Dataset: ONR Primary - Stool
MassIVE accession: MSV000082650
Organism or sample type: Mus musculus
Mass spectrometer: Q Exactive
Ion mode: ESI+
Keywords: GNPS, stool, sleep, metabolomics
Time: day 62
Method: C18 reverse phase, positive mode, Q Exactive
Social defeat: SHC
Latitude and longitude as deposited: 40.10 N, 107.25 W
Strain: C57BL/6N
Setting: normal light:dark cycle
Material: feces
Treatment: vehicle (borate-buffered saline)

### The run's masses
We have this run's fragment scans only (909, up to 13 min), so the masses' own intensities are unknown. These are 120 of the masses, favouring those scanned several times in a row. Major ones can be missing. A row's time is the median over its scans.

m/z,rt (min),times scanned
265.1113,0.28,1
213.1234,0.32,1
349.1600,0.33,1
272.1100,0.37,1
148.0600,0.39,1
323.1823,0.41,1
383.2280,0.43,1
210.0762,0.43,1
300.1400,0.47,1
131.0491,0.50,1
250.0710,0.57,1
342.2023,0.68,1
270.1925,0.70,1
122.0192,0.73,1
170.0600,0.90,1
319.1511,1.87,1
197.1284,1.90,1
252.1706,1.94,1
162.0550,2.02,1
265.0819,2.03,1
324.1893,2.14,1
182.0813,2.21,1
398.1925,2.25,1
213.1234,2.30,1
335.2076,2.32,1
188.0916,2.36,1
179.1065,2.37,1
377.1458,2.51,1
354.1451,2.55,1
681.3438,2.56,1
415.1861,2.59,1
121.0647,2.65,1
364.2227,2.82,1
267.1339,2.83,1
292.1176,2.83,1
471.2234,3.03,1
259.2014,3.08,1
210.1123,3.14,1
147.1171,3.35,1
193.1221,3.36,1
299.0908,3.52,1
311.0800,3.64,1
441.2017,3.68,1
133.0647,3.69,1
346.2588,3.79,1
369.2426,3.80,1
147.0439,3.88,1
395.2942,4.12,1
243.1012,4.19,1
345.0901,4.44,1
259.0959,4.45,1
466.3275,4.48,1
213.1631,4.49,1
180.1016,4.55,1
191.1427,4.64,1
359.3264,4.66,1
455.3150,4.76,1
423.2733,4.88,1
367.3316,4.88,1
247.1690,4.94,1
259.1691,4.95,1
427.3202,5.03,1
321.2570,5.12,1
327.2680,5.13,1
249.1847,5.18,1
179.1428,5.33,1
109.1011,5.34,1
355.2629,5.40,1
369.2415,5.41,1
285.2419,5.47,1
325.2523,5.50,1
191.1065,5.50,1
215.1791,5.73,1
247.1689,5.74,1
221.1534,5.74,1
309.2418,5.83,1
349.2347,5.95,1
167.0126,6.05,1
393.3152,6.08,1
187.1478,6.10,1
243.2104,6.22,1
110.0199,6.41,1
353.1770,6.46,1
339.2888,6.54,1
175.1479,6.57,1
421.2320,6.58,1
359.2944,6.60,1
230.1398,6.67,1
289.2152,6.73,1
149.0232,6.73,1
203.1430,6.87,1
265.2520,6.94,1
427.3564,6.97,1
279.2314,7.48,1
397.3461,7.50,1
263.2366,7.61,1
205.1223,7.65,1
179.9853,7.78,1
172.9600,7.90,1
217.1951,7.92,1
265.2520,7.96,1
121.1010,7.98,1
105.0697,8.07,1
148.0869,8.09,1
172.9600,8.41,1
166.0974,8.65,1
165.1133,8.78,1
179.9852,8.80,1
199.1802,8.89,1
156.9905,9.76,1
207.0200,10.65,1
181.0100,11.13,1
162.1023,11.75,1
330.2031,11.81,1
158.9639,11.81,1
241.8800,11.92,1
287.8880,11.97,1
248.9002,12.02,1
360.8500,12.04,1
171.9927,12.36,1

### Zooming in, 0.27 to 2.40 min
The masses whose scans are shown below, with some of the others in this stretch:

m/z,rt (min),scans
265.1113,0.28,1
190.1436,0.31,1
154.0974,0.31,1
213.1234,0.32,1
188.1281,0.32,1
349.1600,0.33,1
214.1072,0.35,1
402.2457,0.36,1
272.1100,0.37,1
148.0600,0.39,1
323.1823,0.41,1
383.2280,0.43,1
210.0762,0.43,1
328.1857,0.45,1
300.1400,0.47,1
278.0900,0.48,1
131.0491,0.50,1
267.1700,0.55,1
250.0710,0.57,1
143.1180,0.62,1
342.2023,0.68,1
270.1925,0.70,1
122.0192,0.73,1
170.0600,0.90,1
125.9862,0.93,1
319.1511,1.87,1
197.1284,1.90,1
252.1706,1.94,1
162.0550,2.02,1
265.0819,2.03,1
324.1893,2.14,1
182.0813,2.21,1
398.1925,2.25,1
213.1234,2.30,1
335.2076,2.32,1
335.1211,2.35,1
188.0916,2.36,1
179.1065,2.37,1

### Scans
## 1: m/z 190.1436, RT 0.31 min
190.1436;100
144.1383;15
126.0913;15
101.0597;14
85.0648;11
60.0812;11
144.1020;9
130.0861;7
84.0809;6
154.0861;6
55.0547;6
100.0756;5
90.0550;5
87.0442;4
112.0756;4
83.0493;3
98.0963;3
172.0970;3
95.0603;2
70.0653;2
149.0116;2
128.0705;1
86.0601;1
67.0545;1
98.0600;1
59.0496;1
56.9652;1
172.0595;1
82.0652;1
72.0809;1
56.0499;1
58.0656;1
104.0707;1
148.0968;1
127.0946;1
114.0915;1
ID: The ion is C9H20NO3+.
Annotated peaks:
- 190.1436 C9H20NO3+ precursor
- 148.0968 C6H14NO3+ (C3H6 lost)
- 144.1383 C8H18NO+ (CH2O2 lost)
- 144.1020 C7H14NO2+ (C2H6O lost)
- 130.0861 C6H12NO2+ (C3H8O lost)
- 128.0705 C6H10NO2+
- 126.0913 C7H12NO+
- 112.0756 C6H10NO+
- 104.0707 C4H10NO2+ (C5H10O lost)
- 101.0597 C5H9O2+ (C4H11NO lost)
- 100.0756 C5H10NO+ (C4H10O2 lost)
- 98.0963 C6H12N+ (C3H8O3 lost)
- 98.0600 C5H8NO+
- 90.0550 C3H8NO2+
- 87.0442 C4H7O2+
- 86.0601 C4H8NO+
- 85.0648 C5H9O+
- 84.0809 C5H10N+
- 83.0493 C5H7O+
- 82.0652 C5H8N+
- 72.0809 C4H10N+
- 70.0653 C4H8N+
- 67.0545 C5H7+
- 60.0812 C3H10N+
- 59.0496 C3H7O+
- 58.0656 C3H8N+
- 56.0499 C3H6N+
- 55.0547 C4H7+

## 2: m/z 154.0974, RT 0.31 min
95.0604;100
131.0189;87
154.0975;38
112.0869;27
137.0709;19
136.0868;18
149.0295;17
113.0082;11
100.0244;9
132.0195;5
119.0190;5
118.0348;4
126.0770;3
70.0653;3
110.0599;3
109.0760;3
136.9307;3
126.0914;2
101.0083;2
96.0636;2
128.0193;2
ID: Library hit: N-Acetylhistamine; C7H11N3O; [M+H]+; O=C(C)NCCc1c[nH]cn1.
Annotated peaks:
- 154.0975 C7H12N3O+ precursor
- 137.0709 C7H9N2O+ (NH3 lost)
- 136.0868 C7H10N3+ (H2O lost)
- 112.0869 C5H10N3+ (C2H2O lost)
- 109.0760 C6H9N2+ (CH3NO lost)
- 95.0604 C5H7N2+ (*CCc1c[nH]cn1)

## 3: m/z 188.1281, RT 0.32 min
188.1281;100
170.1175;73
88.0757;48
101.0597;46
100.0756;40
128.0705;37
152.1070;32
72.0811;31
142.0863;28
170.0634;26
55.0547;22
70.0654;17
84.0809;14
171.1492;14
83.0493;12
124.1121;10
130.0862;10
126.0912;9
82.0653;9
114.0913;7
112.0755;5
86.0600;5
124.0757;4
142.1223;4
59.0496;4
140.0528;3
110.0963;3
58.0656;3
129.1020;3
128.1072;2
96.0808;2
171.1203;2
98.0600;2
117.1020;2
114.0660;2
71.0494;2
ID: Ion C9H18NO3+, likely [M+H]+ of C9H17NO3; structure open.
Annotated peaks:
- 188.1281 C9H18NO3+ precursor
- 170.1175 C9H16NO2+ (H2O lost)
- 152.1070 C9H14NO+ (2 H2O lost)
- 142.1223 C8H16NO+ (CH2O2 lost)
- 142.0863 C7H12NO2+ (C2H6O lost)
- 130.0862 C6H12NO2+ (C3H6O lost)
- 128.0705 C6H10NO2+ (C3H8O lost)
- 126.0912 C7H12NO+ (C2H6O2 lost)
- 124.1121 C8H14N+ (CH2O2 + H2O lost)
- 124.0757 C7H10NO+
- 114.0913 C6H12NO+ (C3H6O2 lost)
- 112.0755 C6H10NO+ (C3H8O2 lost)
- 110.0963 C7H12N+ (C2H6O3 lost)
- 101.0597 C5H9O2+ (C4H9NO lost)
- 100.0756 C5H10NO+ (C4H8O2 lost)
- 88.0757 C4H10NO+
- 86.0600 C4H8NO+
- 84.0809 C5H10N+
- 83.0493 C5H7O+
- 82.0653 C5H8N+
- 72.0811 C4H10N+
- 70.0654 C4H8N+
- 59.0496 C3H7O+
- 58.0656 C3H8N+
- 55.0547 C4H7+

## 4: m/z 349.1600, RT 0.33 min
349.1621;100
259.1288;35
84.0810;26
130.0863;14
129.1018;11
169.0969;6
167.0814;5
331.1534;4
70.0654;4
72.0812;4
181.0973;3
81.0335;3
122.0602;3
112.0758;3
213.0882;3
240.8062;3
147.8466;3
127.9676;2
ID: Best formula C14H24N2O8 as [M+H]+; not identified further.
Annotated peaks:
- 349.1621 C14H25N2O8+ precursor
- 259.1288 C11H19N2O5+ (C3H6O3 lost)
- 181.0973 C9H13N2O2+
- 169.0969 C8H13N2O2+
- 167.0814 C8H11N2O2+
- 130.0863 C6H12NO2+
- 129.1018 C6H13N2O+
- 122.0602 C7H8NO+
- 112.0758 C6H10NO+
- 84.0810 C5H10N+
- 81.0335 C5H5O+
- 72.0812 C4H10N+
- 70.0654 C4H8N+

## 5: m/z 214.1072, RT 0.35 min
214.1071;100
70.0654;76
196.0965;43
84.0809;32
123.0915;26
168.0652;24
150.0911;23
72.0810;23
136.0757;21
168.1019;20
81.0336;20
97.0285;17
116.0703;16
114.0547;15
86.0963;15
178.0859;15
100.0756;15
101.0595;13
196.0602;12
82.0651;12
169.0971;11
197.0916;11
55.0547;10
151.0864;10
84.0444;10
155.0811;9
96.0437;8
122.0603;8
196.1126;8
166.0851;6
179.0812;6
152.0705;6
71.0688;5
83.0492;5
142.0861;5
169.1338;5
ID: The ion is C10H16NO4+.
Annotated peaks:
- 214.1071 C10H16NO4+ precursor
- 196.0965 C10H14NO3+ (H2O lost)
- 178.0859 C10H12NO2+ (2 H2O lost)
- 168.1019 C9H14NO2+ (CH2O2 lost)
- 168.0652 C8H10NO3+ (C2H6O lost)
- 152.0705 C8H10NO2+ (C2H6O2 lost)
- 150.0911 C9H12NO+ (CH2O2 + H2O lost)
- 142.0861 C7H12NO2+ (C3H4O2 lost)
- 136.0757 C8H10NO+ (C2H6O3 lost)
- 122.0603 C7H8NO+ (C3H8O3 lost)
- 116.0703 C5H10NO2+ (C5H6O2 lost)
- 114.0547 C5H8NO2+
- 101.0595 C5H9O2+
- 100.0756 C5H10NO+
- 97.0285 C5H5O2+
- 96.0437 C5H6NO+
- 86.0963 C5H12N+
- 84.0809 C5H10N+
- 84.0444 C4H6NO+
- 83.0492 C5H7O+
- 82.0651 C5H8N+
- 81.0336 C5H5O+
- 72.0810 C4H10N+
- 70.0654 C4H8N+
- 55.0547 C4H7+

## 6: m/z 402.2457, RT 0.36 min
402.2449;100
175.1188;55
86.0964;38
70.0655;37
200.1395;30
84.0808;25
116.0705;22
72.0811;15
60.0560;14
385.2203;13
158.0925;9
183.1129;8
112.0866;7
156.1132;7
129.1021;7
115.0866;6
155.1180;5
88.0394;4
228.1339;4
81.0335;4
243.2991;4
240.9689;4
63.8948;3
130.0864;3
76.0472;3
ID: Ion C16H32N7O5+, likely [M+H]+ of C16H31N7O5; structure open. Likely class: Polypeptides.
Annotated peaks:
- 402.2449 C16H32N7O5+ precursor
- 385.2203 C16H29N6O5+ (NH3 lost)
- 228.1339 C10H18N3O3+
- 200.1395 C9H18N3O2+
- 183.1129 C9H15N2O2+
- 175.1188 C6H15N4O2+
- 158.0925 C6H12N3O2+
- 156.1132 C7H14N3O+
- 155.1180 C8H15N2O+
- 130.0864 C6H12NO2+
- 129.1021 C6H13N2O+
- 116.0705 C5H10NO2+
- 115.0866 C5H11N2O+
- 112.0866 C5H10N3+
- 88.0394 C3H6NO2+
- 86.0964 C5H12N+
- 84.0808 C5H10N+
- 81.0335 C5H5O+
- 72.0811 C4H10N+
- 70.0655 C4H8N+
Ranked candidates for C16H31N7O5 [M+H]+:
- 0.10 Asn-Leu-Arg, CC(C)CC(NC(=O)C(N)CC(N)=O)C(=O)NC(CCCN=C(N)N)C(=O)O
- 0.07 asparagylisoleucylarginine, CCC(C)C(NC(=O)C(N)CC(N)=O)C(=O)NC(CCCN=C(N)N)C(=O)O
- 0.83 other

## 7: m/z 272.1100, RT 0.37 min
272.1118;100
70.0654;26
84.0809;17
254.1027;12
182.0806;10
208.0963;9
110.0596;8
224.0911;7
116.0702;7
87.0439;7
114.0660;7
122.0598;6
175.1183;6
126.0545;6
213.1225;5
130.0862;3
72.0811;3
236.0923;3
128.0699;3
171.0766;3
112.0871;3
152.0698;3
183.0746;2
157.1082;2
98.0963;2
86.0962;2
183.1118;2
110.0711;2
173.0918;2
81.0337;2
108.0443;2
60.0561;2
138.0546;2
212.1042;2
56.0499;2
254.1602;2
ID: The ion is C10H19NNaO6+. Another ion of the same compound would help confirm this.
Annotated peaks:
- 272.1118 C10H19NNaO6+ precursor
- 182.0806 C9H12NO3+
- 152.0698 C8H10NO2+
- 138.0546 C7H8NO2+
- 130.0862 C6H12NO2+
- 128.0699 C6H10NO2+
- 126.0545 C6H8NO2+
- 122.0598 C7H8NO+
- 116.0702 C5H10NO2+
- 110.0596 C6H8NO+
- 108.0443 C6H6NO+
- 98.0963 C6H12N+
- 87.0439 C4H7O2+
- 86.0962 C5H12N+
- 84.0809 C5H10N+
- 81.0337 C5H5O+
- 72.0811 C4H10N+
- 70.0654 C4H8N+
- 56.0499 C3H6N+

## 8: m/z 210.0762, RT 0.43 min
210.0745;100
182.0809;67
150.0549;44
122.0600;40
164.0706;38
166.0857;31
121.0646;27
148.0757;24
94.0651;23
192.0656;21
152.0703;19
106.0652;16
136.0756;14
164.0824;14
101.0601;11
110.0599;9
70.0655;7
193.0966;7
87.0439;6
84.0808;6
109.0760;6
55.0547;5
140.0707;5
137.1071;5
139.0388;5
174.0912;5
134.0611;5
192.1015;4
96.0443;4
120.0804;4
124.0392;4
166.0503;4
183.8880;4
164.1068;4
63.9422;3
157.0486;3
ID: [M+H]+ of C10H11NO4. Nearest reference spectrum N-Benzyloxycarbonylglycine, O=C(O)CNC(=O)OCc1ccccc1; the fit is partial, so an isomer is as likely. Class: Benzenoids / Benzene and substituted derivatives.
Annotated peaks:
- 210.0745 C10H12NO4+ precursor
- 192.0656 C10H10NO3+ (H2O lost)
- 182.0809 C9H12NO3+ (CO lost)
- 166.0857 C9H12NO2+ (CO2 lost)
- 164.0706 C9H10NO2+ (CH2O2 lost)
- 152.0703 C8H10NO2+ (C2H2O2 lost)
- 150.0549 C8H8NO2+ (C2H4O2 lost)
- 148.0757 C9H10NO+ (CH2O3 lost)
- 140.0707 C7H10NO2+ (C3H2O2 lost)
- 136.0756 C8H10NO+ (C2H2O3 lost)
- 134.0611 C8H8NO+ (C2H4O3 lost)
- 122.0600 C7H8NO+ (C3H4O3 lost)
- 120.0804 C8H10N+ (C2H2O4 lost)
- 106.0652 C7H8N+
- 94.0651 C6H8N+

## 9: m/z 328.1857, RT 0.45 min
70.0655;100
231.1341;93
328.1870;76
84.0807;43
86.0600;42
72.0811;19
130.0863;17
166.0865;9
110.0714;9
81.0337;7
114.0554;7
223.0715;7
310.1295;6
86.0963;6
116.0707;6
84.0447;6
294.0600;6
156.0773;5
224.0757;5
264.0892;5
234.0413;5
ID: Ion C15H26N3O5+, likely [M+H]+ of C15H25N3O5; structure open.
Annotated peaks:
- 328.1870 C15H26N3O5+ precursor
- 231.1341 C10H19N2O4+ (C5H7NO lost)
- 166.0865 C9H12NO2+
- 156.0773 C6H10N3O2+
- 130.0863 C6H12NO2+
- 116.0707 C5H10NO2+
- 114.0554 C5H8NO2+
- 110.0714 C5H8N3+
- 86.0963 C5H12N+
- 86.0600 C4H8NO+
- 84.0807 C5H10N+
- 84.0447 C4H6NO+
- 81.0337 C5H5O+
- 72.0811 C4H10N+
- 70.0655 C4H8N+
Ranked candidates for C15H25N3O5 [M+H]+:
- 0.20 CC(C)C(NC(=O)C1CC(O)CN1C(=O)C1CCCN1)C(=O)O (in silico)
- 0.80 other

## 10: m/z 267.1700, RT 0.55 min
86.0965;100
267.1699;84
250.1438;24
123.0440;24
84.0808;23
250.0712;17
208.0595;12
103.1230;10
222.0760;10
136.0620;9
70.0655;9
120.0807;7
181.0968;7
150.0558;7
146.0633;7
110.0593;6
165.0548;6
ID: [M+H]+ of C14H22N2O3; best candidate, uncertain: N-(5-aminopentyl)-3-(3,4-dihydroxyphenyl)propanamide, NCCCCCNC(=O)CCc1ccc(O)c(O)c1.
Annotated peaks:
- 267.1699 C14H23N2O3+ precursor
- 250.1438 C14H20NO3+ (NH3 lost)
- 181.0968 C9H13N2O2+ (C5H10O lost)
- 165.0548 C9H9O3+
- 150.0558 C8H8NO2+
- 123.0440 C7H7O2+
- 120.0807 C8H10N+
- 110.0593 C6H8NO+
- 103.1230 C5H15N2+
- 86.0965 C5H12N+
- 84.0808 C5H10N+
- 70.0655 C4H8N+
Ranked candidates for C14H22N2O3 [M+H]+:
- 0.68 N-(5-aminopentyl)-3-(3,4-dihydroxyphenyl)propanamide, NCCCCCNC(=O)CCc1ccc(O)c(O)c1
- 0.32 other

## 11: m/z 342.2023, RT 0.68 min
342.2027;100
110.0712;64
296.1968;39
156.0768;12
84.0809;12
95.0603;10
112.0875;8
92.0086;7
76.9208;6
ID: Ion C16H28N3O5+, likely [M+H]+ of C16H27N3O5; structure open. Likely class: Carboxylic acids and derivatives.
Annotated peaks:
- 342.2027 C16H28N3O5+ precursor
- 296.1968 C15H26N3O3+ (CH2O2 lost)
- 156.0768 C6H10N3O2+
- 112.0875 C5H10N3+
- 110.0712 C5H8N3+
- 95.0603 C5H7N2+
- 84.0809 C5H10N+
Ranked candidates for C16H27N3O5 [M+H]+:
- 0.16 O=C(CC(O)CCCCCCCO)NC(Cc1cnc[nH]1)C(=O)O (in silico)
- 0.84 other

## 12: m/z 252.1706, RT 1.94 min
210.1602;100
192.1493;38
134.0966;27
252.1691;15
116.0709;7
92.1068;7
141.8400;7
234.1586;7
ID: Best ion formula, uncertain: C13H22N3O2+. Another ion of the same compound would help confirm this.
Annotated peaks:
- 252.1691 C13H22N3O2+ precursor
- 210.1602 C11H20N3O+ (C2H2O lost)
- 192.1493 C11H18N3+ (C2H4O2 lost)
- 134.0966 C9H12N+
- 116.0709 C5H10NO2+

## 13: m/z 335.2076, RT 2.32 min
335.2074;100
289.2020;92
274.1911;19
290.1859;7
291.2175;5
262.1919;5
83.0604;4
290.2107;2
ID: Formula only (level 4): C17H26N4O3, [M+H]+.
Annotated peaks:
- 335.2074 C17H27N4O3+ precursor
- 291.2175 C16H27N4O+ (CO2 lost)
- 290.1859 C16H24N3O2+ (CH3NO lost)
- 289.2020 C16H25N4O+ (CH2O2 lost)
- 274.1911 C16H24N3O+ (CH3NO2 lost)
- 262.1919 C15H24N3O+ (C2H3NO2 lost)
- 83.0604 C4H7N2+

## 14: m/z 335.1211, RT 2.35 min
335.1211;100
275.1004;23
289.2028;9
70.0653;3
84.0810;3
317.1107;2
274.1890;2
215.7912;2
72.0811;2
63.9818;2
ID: The ion is C14H20N2NaO6+. Likely class: Carboxylic acids and derivatives. Another ion of the same compound would help confirm this.
Annotated peaks:
- 335.1211 C14H20N2NaO6+ precursor
- 317.1107 C14H18N2NaO5+ (H2O lost)
- 275.1004 C12H16N2NaO4+ (C2H4O2 lost)
- 84.0810 C5H10N+
- 72.0811 C4H10N+
- 70.0653 C4H8N+

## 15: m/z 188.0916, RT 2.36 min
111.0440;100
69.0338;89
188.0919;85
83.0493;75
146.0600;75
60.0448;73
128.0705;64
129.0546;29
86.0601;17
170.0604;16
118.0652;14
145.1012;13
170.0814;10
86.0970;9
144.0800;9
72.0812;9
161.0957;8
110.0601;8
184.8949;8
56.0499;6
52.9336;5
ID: The ion is C8H14NO4+.
Annotated peaks:
- 188.0919 C8H14NO4+ precursor
- 170.0814 C8H12NO3+ (H2O lost)
- 129.0546 C6H9O3+ (C2H5NO lost)
- 128.0705 C6H10NO2+ (C2H4O2 lost)
- 111.0440 C6H7O2+ (C2H7NO2 lost)
- 110.0601 C6H8NO+ (C2H6O3 lost)
- 86.0970 C5H12N+
- 86.0601 C4H8NO+
- 83.0493 C5H7O+
- 72.0812 C4H10N+
- 69.0338 C4H5O+
- 60.0448 C2H6NO+
- 56.0499 C3H6N+

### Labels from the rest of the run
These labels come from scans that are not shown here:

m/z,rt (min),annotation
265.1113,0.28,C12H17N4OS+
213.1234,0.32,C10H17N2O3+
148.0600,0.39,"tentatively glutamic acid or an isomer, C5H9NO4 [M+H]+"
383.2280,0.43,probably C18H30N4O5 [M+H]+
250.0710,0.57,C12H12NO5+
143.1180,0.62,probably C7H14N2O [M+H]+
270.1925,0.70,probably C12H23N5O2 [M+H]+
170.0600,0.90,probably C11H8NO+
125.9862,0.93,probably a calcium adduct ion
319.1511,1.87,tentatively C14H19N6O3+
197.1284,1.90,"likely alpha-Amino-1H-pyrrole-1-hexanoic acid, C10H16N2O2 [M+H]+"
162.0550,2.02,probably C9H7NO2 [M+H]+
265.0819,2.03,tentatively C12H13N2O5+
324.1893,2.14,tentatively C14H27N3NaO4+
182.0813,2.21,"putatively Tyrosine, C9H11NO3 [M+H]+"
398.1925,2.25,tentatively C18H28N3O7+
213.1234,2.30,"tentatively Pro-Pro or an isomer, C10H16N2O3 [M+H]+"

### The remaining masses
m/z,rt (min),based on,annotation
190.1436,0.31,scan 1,C9H20NO3+
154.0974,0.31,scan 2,"putatively N-Acetylhistamine, C7H11N3O [M+H]+"
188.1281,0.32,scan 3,probably C9H17NO3 [M+H]+
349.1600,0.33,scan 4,probably C14H24N2O8 [M+H]+
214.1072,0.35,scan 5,C10H16NO4+
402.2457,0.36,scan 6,probably C16H31N7O5 [M+H]+
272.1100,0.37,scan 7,probably C10H19NNaO6+
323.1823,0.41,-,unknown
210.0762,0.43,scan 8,"tentatively N-Benzyloxycarbonylglycine or an isomer, C10H11NO4 [M+H]+"
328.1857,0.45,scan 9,probably C15H25N3O5 [M+H]+
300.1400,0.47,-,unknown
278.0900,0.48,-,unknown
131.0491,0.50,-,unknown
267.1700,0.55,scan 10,"tentatively N-(5-aminopentyl)-3-(3,4-dihydroxyphenyl)propanamide, C14H22N2O3 [M+H]+"
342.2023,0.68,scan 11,probably C16H27N3O5 [M+H]+
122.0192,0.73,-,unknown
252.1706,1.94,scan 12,tentatively C13H22N3O2+
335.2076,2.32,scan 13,probably C17H26N4O3 [M+H]+
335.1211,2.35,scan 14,probably C14H20N2NaO6+
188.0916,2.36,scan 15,C8H14NO4+
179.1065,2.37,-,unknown